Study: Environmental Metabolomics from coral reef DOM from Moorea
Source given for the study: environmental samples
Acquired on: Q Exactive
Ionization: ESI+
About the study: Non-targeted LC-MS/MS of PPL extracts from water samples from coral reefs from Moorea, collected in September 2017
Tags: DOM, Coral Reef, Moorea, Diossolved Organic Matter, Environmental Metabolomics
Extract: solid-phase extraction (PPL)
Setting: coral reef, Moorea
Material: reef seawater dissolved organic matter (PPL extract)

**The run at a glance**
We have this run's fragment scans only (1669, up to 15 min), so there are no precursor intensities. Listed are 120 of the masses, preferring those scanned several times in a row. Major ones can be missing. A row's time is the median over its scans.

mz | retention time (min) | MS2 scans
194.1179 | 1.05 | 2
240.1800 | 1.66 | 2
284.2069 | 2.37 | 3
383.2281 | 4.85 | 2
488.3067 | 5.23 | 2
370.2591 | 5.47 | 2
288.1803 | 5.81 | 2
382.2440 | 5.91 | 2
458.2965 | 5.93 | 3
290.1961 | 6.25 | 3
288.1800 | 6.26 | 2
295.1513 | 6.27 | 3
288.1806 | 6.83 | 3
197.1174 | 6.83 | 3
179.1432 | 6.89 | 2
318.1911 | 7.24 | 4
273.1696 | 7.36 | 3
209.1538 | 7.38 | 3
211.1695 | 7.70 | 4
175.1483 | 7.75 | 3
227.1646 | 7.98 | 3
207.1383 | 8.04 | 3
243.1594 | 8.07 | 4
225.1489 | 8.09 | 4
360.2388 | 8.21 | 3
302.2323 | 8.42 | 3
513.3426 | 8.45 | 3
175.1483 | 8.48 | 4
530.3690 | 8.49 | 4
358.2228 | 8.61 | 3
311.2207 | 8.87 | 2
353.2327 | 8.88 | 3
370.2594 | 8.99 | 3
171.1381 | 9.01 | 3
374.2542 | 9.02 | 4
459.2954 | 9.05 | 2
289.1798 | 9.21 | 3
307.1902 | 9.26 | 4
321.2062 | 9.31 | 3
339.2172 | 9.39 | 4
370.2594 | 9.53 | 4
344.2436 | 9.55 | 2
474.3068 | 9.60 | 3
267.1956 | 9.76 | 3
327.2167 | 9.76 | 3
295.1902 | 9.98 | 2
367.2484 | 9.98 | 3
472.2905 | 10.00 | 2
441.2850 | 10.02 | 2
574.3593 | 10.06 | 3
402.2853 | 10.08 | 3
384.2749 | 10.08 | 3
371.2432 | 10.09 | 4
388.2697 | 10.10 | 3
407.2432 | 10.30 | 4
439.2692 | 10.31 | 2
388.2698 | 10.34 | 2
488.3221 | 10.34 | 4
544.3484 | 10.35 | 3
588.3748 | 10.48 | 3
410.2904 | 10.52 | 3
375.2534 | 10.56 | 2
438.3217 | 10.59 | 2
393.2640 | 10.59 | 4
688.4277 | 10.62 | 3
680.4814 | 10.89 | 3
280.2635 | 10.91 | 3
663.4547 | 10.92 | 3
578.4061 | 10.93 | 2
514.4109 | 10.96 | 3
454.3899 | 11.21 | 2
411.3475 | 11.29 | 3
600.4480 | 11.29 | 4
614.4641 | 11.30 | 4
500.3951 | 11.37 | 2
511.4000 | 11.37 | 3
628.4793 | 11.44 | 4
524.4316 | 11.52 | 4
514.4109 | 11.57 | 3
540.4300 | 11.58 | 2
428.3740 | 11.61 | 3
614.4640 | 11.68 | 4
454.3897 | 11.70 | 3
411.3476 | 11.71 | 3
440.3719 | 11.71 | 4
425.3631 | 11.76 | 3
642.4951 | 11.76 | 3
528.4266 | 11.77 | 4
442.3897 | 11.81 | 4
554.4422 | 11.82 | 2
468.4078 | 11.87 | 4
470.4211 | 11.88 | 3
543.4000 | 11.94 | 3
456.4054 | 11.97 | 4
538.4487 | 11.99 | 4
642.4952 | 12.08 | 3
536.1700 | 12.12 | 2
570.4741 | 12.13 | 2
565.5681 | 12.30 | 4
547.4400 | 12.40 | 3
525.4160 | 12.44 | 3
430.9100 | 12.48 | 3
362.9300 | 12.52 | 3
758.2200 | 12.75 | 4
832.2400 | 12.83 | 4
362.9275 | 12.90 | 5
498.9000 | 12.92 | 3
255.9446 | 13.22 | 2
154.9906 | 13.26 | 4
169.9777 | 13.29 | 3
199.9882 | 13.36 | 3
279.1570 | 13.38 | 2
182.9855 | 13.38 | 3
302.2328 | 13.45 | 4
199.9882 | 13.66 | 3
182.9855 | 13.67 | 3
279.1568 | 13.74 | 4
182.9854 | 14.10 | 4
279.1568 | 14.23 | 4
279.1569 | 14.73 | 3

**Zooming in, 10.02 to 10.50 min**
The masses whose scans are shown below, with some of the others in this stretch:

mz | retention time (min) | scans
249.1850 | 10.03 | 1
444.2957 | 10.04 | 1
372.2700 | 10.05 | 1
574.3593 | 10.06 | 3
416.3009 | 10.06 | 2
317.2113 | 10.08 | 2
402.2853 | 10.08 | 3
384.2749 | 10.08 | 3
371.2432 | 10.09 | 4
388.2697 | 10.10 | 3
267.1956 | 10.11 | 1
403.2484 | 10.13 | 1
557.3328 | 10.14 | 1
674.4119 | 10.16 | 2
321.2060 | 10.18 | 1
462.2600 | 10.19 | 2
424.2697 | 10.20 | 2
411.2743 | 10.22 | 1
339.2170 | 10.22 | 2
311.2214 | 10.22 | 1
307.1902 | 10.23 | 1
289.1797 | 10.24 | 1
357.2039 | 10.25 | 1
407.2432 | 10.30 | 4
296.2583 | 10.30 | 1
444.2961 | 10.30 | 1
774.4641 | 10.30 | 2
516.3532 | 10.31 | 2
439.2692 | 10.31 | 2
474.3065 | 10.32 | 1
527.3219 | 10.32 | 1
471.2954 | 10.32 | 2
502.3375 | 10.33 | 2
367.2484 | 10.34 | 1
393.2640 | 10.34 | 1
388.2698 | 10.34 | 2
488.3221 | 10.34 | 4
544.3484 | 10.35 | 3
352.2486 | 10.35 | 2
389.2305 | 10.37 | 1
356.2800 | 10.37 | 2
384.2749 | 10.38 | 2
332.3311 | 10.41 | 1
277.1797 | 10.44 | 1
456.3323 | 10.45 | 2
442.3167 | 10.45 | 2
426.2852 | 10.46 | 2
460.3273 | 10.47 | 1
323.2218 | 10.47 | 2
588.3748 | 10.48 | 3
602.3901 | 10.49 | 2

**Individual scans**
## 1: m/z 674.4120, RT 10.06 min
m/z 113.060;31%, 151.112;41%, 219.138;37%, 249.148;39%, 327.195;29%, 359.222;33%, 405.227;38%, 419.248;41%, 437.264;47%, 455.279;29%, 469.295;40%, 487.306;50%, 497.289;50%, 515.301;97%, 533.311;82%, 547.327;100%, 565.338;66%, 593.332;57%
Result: By mass alone: 113.060 C6H9O2+.

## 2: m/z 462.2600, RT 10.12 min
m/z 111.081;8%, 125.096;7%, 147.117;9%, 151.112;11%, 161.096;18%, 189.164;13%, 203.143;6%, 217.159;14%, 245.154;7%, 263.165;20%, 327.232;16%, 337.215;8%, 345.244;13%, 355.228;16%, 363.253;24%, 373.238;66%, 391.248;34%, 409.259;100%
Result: Ranked ion formulas (unconfirmed): C24H36N3O6+, score 0.45. By mass alone: 147.117 C11H15+, 125.096 C8H13O+, 111.081 C7H11O+.

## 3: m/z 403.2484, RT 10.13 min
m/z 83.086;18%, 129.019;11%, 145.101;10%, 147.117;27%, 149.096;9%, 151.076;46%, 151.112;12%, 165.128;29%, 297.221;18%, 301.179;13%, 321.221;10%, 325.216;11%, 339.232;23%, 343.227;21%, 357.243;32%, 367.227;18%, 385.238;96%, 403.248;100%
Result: Ion formula C24H35O5+; adduct and structure open. (p = 0.99).
Peak formulas, by exact mass: 83.086: C6H11+ | 129.019: C5H5O4+ | 145.101: C11H13+ | 147.117: C11H15+ | 149.096: C10H13O+ | 151.076: C9H11O2+ | 165.128: C11H17O+ | 297.221: C21H29O+ (loss of C3H6O4) | 301.179: C19H25O3+ (loss of C5H10O2) | 321.221: C23H29O+ | 325.216: C22H29O2+ (loss of C2H6O3) | 339.232: C23H31O2+ (loss of CH2O2 + H2O) | 343.227: C22H31O3+ (loss of C2H4O2) | 357.243: C23H33O3+ (loss of CH2O2) | 367.227: C24H31O3+ (loss of 2 H2O) | 385.238: C24H33O4+ (loss of H2O) | 403.248: C24H35O5+ precursor

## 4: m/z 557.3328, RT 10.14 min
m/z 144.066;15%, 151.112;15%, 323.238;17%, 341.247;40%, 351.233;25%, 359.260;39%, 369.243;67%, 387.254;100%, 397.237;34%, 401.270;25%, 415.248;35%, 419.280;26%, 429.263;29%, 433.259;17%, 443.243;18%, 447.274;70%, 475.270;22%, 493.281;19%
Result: By mass alone: 144.066 C6H10NO3+.

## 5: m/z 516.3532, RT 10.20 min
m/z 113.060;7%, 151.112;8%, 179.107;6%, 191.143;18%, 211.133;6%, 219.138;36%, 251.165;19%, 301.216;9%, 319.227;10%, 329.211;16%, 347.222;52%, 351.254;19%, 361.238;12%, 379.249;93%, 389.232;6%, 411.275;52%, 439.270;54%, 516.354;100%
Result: By mass alone: 113.060 C6H9O2+.

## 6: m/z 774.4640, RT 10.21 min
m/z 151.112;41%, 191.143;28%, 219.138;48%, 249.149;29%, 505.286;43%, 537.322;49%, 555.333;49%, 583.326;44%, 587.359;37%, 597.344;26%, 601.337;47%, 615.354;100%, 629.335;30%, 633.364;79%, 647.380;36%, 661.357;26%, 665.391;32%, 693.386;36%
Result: No annotation.

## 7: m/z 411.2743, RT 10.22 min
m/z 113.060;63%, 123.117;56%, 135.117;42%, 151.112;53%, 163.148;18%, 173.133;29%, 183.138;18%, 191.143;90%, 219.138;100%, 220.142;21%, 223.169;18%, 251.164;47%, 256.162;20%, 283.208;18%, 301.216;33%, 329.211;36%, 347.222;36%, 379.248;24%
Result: Ion formula probably C23H39O6+. (p = 0.81).
Peak formulas, by exact mass: 113.060: C6H9O2+ | 163.148: C12H19+ | 173.133: C13H17+ | 183.138: C11H19O2+ | 191.143: C13H19O+ | 219.138: C14H19O2+ (loss of C9H20O4) | 223.169: C14H23O2+ (loss of C9H16O4) | 251.164: C15H23O3+ (loss of C8H16O3) | 301.216: C20H29O2+ | 329.211: C21H29O3+ | 347.222: C21H31O4+ | 379.248: C22H35O5+ (loss of CH4O)

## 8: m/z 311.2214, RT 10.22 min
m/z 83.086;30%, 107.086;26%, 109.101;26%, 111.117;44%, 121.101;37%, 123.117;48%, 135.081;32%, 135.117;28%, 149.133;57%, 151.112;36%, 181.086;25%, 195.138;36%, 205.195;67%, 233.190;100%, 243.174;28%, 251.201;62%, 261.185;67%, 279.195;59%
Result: Ion formula C18H31O4+; adduct and structure open. (p = 1.00).
Peak formulas, by exact mass: 83.086: C6H11+ | 107.086: C8H11+ | 109.101: C8H13+ | 111.117: C8H15+ | 135.081: C9H11O+ (loss of C9H20O3) | 149.133: C11H17+ (loss of C7H14O4) | 181.086: C10H13O3+ (loss of C8H18O) | 195.138: C12H19O2+ (loss of C6H12O2) | 205.195: C15H25+ (loss of C3H6O4) | 233.190: C16H25O+ (loss of C2H6O3) | 243.174: C17H23O+ | 251.201: C16H27O2+ (loss of C2H4O2) | 261.185: C17H25O2+ | 279.195: C17H27O3+ (loss of CH4O)

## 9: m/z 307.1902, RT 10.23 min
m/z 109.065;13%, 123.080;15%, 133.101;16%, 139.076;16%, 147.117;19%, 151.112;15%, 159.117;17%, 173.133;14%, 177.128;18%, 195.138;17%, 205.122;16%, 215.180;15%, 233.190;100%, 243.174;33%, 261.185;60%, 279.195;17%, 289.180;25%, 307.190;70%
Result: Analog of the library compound (CC(C(=O)O)=C1CCC2(C)CCC(=O)C(C)C2C1=O); mass difference +42.0470, +C3H6. (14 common, 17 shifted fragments) Likely C18H26O4, observed as [M+H]+. The scaffold is a hypothesis.
Peak formulas, by exact mass: 109.065: C7H9O+ (loss of C11H18O3) | 123.080: C8H11O+ (loss of C10H16O3) | 133.101: C10H13+ (loss of C8H14O4) | 147.117: C11H15+ (loss of C7H12O4) | 159.117: C12H15+ (loss of C6H12O4) | 173.133: C13H17+ (loss of C5H10O4) | 177.128: C12H17O+ (loss of C6H10O3) | 205.122: C13H17O2+ (loss of C5H10O2) | 215.180: C16H23+ (loss of C2H4O4) | 233.190: C16H25O+ (loss of C2H2O3) | 243.174: C17H23O+ (loss of CH2O2 + H2O) | 261.185: C17H25O2+ (loss of CH2O2) | 279.195: C17H27O3+ (loss of CO) | 289.180: C18H25O3+ (loss of H2O) | 307.190: C18H27O4+ precursor

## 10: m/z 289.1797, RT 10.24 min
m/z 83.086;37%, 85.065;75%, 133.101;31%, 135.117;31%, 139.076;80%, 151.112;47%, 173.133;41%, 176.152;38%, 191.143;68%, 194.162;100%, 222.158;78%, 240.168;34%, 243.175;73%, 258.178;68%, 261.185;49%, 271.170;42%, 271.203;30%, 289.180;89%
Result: Elutes with scan 9, and the two masses fit one molecule, C18H26O4, as [M+H]+ there and [M+H-H2O]+ here. The ion is then C18H25O3+.
Peak formulas, by exact mass: 83.086: C6H11+ | 85.065: C5H9O+ | 133.101: C10H13+ (loss of C8H12O3) | 139.076: C8H11O2+ (loss of C10H14O) | 173.133: C13H17+ (loss of C5H8O3) | 191.143: C13H19O+ (loss of C5H6O2) | 243.175: C17H23O+ (loss of CH2O2) | 261.185: C17H25O2+ (loss of CO) | 271.170: C18H23O2+ (loss of H2O) | 289.180: C18H25O3+ precursor
Candidates for C18H24O3 [M+H]+, with the chance of each: Hynapene B, CC1=C(C=CC=CC(=O)O)C2C(C)CC(C)CC2CC1=O 22% | Hynapene C, CC1CC(C)C2C(=O)C(C)(C=CC=CC(=O)O)C=CC2C1 13% | not listed 65%

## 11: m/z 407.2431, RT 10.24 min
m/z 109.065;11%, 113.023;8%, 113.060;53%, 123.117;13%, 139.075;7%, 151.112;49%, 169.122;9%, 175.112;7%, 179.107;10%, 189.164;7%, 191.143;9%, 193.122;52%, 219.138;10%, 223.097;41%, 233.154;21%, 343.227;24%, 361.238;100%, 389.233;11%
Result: Ion formula C23H35O6+; adduct and structure open. (p = 0.99).
Peak formulas, by exact mass: 109.065: C7H9O+ | 113.023: C5H5O3+ | 113.060: C6H9O2+ | 139.075: C8H11O2+ | 169.122: C10H17O2+ | 175.112: C12H15O+ | 179.107: C11H15O2+ | 189.164: C14H21+ | 191.143: C13H19O+ | 193.122: C12H17O2+ | 219.138: C14H19O2+ (loss of C9H16O4) | 223.097: C12H15O4+ (loss of C11H20O2) | 233.154: C15H21O2+ (loss of C8H14O4) | 343.227: C22H31O3+ (loss of CH2O2 + H2O) | 361.238: C22H33O4+ (loss of CH2O2) | 389.233: C23H33O5+ (loss of H2O)

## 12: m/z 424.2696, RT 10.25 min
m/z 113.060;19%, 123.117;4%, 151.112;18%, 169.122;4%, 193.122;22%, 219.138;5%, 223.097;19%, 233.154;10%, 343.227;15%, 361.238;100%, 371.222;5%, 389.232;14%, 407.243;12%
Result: C23H38NO6+; most likely C23H34O6 as [M+NH4]+. No structure assigned. (p = 0.99).
Peak formulas, by exact mass: 113.060: C6H9O2+ | 169.122: C10H17O2+ | 193.122: C12H17O2+ | 219.138: C14H19O2+ | 223.097: C12H15O4+ | 233.154: C15H21O2+ (loss of C8H17NO4) | 343.227: C22H31O3+ | 361.238: C22H33O4+ (loss of CH5NO2) | 371.222: C23H31O4+ (loss of 2 H2O + NH3) | 389.232: C23H33O5+ (loss of H2O + NH3) | 407.243: C23H35O6+ (loss of NH3)

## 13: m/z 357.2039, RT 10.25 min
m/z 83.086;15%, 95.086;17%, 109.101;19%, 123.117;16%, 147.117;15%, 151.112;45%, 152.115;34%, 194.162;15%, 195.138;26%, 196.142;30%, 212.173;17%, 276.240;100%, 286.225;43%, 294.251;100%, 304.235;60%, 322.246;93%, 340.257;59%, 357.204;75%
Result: Ion formula C20H30NaO4+; adduct and structure open. This ion alone may not settle the call. Much of the strong signal is not assigned to this ion.

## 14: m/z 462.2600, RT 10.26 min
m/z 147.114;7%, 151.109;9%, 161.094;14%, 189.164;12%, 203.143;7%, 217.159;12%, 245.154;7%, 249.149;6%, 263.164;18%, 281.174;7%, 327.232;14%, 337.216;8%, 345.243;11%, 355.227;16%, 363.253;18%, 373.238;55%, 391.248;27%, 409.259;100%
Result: Ranked ion formulas (unconfirmed): C24H36N3O6+, score 0.72. Top candidate: [M+H]+ of C24H35N3O6. Under C24H36N3O6+: fragments: 391.248 C23H35O5+, 373.238 C23H33O4+, 363.253 C22H35O4+, 355.227 C23H31O3+, 345.243 C22H33O3+, 337.216 C23H29O2+, 327.232 C22H31O2+, 281.174 C16H25O4+, 263.164 C16H23O3+, 249.149 C15H21O3+, 245.154 C16H21O2+, 217.159 C15H21O+, 203.143 C14H19O+, 189.164 C14H21+.

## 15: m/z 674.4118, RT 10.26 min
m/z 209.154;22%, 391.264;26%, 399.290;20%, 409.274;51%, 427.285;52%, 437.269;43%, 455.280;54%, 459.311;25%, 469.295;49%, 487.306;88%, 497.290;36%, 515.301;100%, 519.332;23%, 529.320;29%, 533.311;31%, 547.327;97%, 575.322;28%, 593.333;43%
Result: Unknown.

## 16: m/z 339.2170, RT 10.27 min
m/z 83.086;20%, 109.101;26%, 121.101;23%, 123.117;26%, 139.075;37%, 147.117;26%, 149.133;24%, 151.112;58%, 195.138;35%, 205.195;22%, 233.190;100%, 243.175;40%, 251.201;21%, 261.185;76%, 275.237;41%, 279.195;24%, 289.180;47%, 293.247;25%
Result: Ion formula C19H31O5+; adduct and structure open. (p = 1.00).
Peak formulas, by exact mass: 83.086: C6H11+ | 109.101: C8H13+ | 139.075: C8H11O2+ | 147.117: C11H15+ (loss of C8H16O5) | 149.133: C11H17+ (loss of C8H14O5) | 195.138: C12H19O2+ (loss of C7H12O3) | 205.195: C15H25+ (loss of C4H6O5) | 233.190: C16H25O+ (loss of C3H6O4) | 243.175: C17H23O+ | 251.201: C16H27O2+ (loss of C3H4O3) | 261.185: C17H25O2+ (loss of C2H6O3) | 279.195: C17H27O3+ (loss of C2H4O2) | 289.180: C18H25O3+

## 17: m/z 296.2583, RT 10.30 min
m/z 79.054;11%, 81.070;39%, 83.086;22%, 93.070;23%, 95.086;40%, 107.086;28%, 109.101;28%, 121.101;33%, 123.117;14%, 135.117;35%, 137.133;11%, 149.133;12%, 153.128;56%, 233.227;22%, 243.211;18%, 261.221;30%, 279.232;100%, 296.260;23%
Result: Ion formula C18H34NO2+; adduct and structure open. (p = 1.00).
Peak formulas, by exact mass: 79.054: C6H7+ | 81.070: C6H9+ | 83.086: C6H11+ | 93.070: C7H9+ | 95.086: C7H11+ | 107.086: C8H11+ (loss of C10H23NO2) | 109.101: C8H13+ (loss of C10H21NO2) | 137.133: C10H17+ (loss of C8H17NO2) | 149.133: C11H17+ (loss of C7H17NO2) | 153.128: C10H17O+ (loss of C8H17NO) | 233.227: C17H29+ (loss of CH5NO2) | 243.211: C18H27+ (loss of 2 H2O + NH3) | 261.221: C18H29O+ (loss of H2O + NH3) | 279.232: C18H31O2+ (loss of NH3) | 296.260: C18H34NO2+ precursor

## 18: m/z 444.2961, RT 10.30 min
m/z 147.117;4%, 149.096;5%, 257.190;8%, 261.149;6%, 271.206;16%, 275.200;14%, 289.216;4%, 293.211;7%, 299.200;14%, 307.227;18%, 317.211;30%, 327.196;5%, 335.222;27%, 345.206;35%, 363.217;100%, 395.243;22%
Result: C23H42NO7+; most likely C23H38O7 as [M+NH4]+. No structure assigned. (p = 0.99).
Peak formulas, by exact mass: 147.117: C11H15+ | 149.096: C10H13O+ | 293.211: C18H29O3+ (loss of C5H13NO4) | 299.200: C20H27O2+ | 307.227: C19H31O3+ (loss of C4H11NO4) | 317.211: C20H29O3+ | 327.196: C21H27O3+ | 335.222: C20H31O4+ | 345.206: C21H29O4+ | 363.217: C21H31O5+ | 395.243: C22H35O6+

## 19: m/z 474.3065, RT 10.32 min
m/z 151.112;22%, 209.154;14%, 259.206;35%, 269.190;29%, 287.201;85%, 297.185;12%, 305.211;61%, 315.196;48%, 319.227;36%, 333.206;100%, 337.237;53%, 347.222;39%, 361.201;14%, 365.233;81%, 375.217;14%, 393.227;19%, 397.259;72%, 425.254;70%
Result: Ion formula probably C24H44NO8+. (p = 0.79).
Peak formulas, by exact mass: 209.154: C13H21O2+ | 259.206: C18H27O+ | 337.237: C20H33O4+ (loss of C4H11NO4) | 347.222: C21H31O4+ | 361.201: C21H29O5+ | 365.233: C21H33O5+ | 375.217: C22H31O5+ | 393.227: C22H33O6+ | 397.259: C22H37O6+ (loss of C2H7NO2) | 425.254: C23H37O7+

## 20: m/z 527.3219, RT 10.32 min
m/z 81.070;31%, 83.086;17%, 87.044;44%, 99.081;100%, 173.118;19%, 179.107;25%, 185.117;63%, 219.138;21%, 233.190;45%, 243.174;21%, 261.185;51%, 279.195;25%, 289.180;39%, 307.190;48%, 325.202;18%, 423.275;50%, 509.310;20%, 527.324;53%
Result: Ion formula probably C28H47O9+. (p = 0.81).
Peak formulas, by exact mass: 81.070: C6H9+ | 83.086: C6H11+ | 87.044: C4H7O2+ | 99.081: C6H11O+ | 173.118: C9H17O3+ | 179.107: C11H15O2+ | 185.117: C10H17O3+ | 219.138: C14H19O2+ | 233.190: C16H25O+ | 243.174: C17H23O+ | 261.185: C17H25O2+ | 279.195: C17H27O3+ | 289.180: C18H25O3+ | 307.190: C18H27O4+ | 325.202: C18H29O5+ | 423.275: C24H39O6+ (loss of C4H8O3) | 509.310: C28H45O8+ (loss of H2O) | 527.324: C28H47O9+ precursor

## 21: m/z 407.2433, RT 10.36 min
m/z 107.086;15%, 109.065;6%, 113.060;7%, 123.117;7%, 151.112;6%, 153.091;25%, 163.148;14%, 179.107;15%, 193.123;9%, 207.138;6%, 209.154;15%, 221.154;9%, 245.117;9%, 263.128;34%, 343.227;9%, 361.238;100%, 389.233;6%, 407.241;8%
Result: Ion formula C23H35O6+; adduct and structure open. (p = 0.96).
Peak formulas, by exact mass: 107.086: C8H11+ | 109.065: C7H9O+ | 113.060: C6H9O2+ | 153.091: C9H13O2+ | 163.148: C12H19+ | 179.107: C11H15O2+ | 193.123: C12H17O2+ | 207.138: C13H19O2+ | 209.154: C13H21O2+ (loss of C10H14O4) | 221.154: C14H21O2+ (loss of C9H14O4) | 245.117: C15H17O3+ (loss of C8H18O3) | 263.128: C15H19O4+ (loss of C8H16O2) | 343.227: C22H31O3+ (loss of CH2O2 + H2O) | 361.238: C22H33O4+ (loss of CH2O2) | 389.233: C23H33O5+ (loss of H2O) | 407.241: C23H35O6+ precursor

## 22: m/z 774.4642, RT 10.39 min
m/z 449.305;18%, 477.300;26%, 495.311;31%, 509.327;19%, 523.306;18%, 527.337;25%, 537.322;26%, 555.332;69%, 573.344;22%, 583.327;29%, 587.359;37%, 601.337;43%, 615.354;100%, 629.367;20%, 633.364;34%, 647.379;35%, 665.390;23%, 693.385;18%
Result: No confident match or formula.

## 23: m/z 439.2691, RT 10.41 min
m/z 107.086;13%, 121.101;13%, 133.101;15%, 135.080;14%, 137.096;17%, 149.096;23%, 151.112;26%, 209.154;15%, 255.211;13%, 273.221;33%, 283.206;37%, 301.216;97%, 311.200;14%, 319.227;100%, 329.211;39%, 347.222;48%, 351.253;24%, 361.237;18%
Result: Ion formula C24H39O7+; adduct and structure open. (p = 0.99).
Peak formulas, by exact mass: 107.086: C8H11+ | 133.101: C10H13+ | 135.080: C9H11O+ | 137.096: C9H13O+ | 149.096: C10H13O+ | 209.154: C13H21O2+ | 255.211: C19H27+ (loss of C5H12O7) | 273.221: C19H29O+ (loss of C5H10O6) | 301.216: C20H29O2+ (loss of C4H10O5) | 311.200: C21H27O2+ | 319.227: C20H31O3+ (loss of C4H8O4) | 329.211: C21H29O3+ | 347.222: C21H31O4+ (loss of C3H8O3) | 351.253: C21H35O4+ (loss of C3H4O3) | 361.237: C22H33O4+ (loss of C2H6O3)

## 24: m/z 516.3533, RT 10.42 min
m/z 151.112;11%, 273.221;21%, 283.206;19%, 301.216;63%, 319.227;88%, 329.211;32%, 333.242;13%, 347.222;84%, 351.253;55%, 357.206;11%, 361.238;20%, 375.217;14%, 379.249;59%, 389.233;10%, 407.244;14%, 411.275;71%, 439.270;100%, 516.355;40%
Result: Ion formula C27H50NO8+; adduct and structure open. This scan alone may not settle the call. Much of the strong signal is not assigned to this ion.

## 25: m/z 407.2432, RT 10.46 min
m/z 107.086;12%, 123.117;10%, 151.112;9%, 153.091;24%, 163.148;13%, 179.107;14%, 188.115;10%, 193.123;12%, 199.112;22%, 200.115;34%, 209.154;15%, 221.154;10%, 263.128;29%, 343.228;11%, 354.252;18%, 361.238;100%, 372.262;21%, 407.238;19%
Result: C23H35O6+; most likely C23H34O6 as [M+H]+. No structure assigned. (p = 0.82).
Peak formulas, by exact mass: 107.086: C8H11+ | 153.091: C9H13O2+ | 163.148: C12H19+ | 179.107: C11H15O2+ | 193.123: C12H17O2+ | 199.112: C14H15O+ | 209.154: C13H21O2+ (loss of C10H14O4) | 221.154: C14H21O2+ (loss of C9H14O4) | 263.128: C15H19O4+ (loss of C8H16O2) | 343.228: C22H31O3+ (loss of CH2O2 + H2O) | 361.238: C22H33O4+ (loss of CH2O2)

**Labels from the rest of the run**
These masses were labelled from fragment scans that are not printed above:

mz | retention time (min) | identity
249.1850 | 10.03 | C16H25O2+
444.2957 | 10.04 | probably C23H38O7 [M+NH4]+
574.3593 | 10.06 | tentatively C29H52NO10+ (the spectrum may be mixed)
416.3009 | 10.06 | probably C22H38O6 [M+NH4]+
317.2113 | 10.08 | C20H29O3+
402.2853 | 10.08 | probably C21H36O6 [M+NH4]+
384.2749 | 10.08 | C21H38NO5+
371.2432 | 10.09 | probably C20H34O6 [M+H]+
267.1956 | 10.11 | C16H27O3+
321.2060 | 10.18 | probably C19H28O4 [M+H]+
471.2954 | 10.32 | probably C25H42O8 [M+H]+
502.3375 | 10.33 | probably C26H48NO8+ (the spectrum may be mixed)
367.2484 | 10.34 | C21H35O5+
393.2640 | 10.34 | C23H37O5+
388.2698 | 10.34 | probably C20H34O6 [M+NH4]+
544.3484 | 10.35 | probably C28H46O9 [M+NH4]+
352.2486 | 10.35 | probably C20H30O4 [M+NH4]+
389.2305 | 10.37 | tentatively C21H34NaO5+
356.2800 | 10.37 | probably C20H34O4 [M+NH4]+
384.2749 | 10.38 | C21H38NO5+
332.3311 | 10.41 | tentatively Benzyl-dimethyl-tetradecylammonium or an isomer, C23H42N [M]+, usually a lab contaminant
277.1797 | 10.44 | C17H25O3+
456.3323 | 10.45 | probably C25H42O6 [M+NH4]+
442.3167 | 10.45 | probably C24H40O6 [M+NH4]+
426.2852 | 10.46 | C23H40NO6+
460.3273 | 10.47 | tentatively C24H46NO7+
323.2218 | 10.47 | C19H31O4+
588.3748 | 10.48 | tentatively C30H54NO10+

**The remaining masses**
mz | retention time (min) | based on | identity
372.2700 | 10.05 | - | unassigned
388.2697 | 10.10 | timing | probably [M+NH4]+ of the molecule that gives 371.2432 (C20H34O6)
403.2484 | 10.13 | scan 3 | C24H35O5+
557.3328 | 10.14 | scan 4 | unassigned
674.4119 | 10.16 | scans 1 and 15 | unassigned
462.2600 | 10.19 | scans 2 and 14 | unassigned
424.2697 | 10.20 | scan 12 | probably C23H34O6 [M+NH4]+
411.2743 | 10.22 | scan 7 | tentatively C23H39O6+
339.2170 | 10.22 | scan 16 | C19H31O5+
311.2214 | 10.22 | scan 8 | C18H31O4+
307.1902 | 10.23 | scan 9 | probably C18H26O4 [M+H]+
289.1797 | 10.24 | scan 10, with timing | probably [M+H-H2O]+ of the molecule that gives 307.1902 (C18H26O4)
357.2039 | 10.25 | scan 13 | probably C20H30NaO4+ (the spectrum may be mixed)
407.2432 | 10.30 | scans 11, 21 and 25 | probably C23H34O6 [M+H]+
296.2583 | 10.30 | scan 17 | C18H34NO2+
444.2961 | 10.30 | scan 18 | probably C23H38O7 [M+NH4]+
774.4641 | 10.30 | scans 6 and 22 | unassigned
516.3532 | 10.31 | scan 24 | probably C27H50NO8+ (the spectrum may be mixed)
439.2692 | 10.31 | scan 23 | C24H39O7+
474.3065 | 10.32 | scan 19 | tentatively C24H44NO8+
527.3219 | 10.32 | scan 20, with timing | probably [M+H]+ of the molecule that gives 544.3484 (C28H46O9)
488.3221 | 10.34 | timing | probably [M+NH4]+ of the molecule that gives 471.2954 (C25H42O8)
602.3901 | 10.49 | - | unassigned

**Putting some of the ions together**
- At 10.09 min, 2 masses probably come from one molecule, C20H34O6: 371.2432 [M+H]+ and 388.2697 [M+NH4]+.
- At 10.23 min, 2 masses probably come from one molecule, C18H26O4: 307.1902 [M+H]+ and 289.1797 [M+H-H2O]+.
- At 10.32 min, 2 masses probably come from one molecule, C25H42O8: 471.2954 [M+H]+ and 488.3221 [M+NH4]+.
- At 10.35 min, 2 masses probably come from one molecule, C28H46O9: 544.3484 [M+NH4]+ and 527.3219 [M+H]+.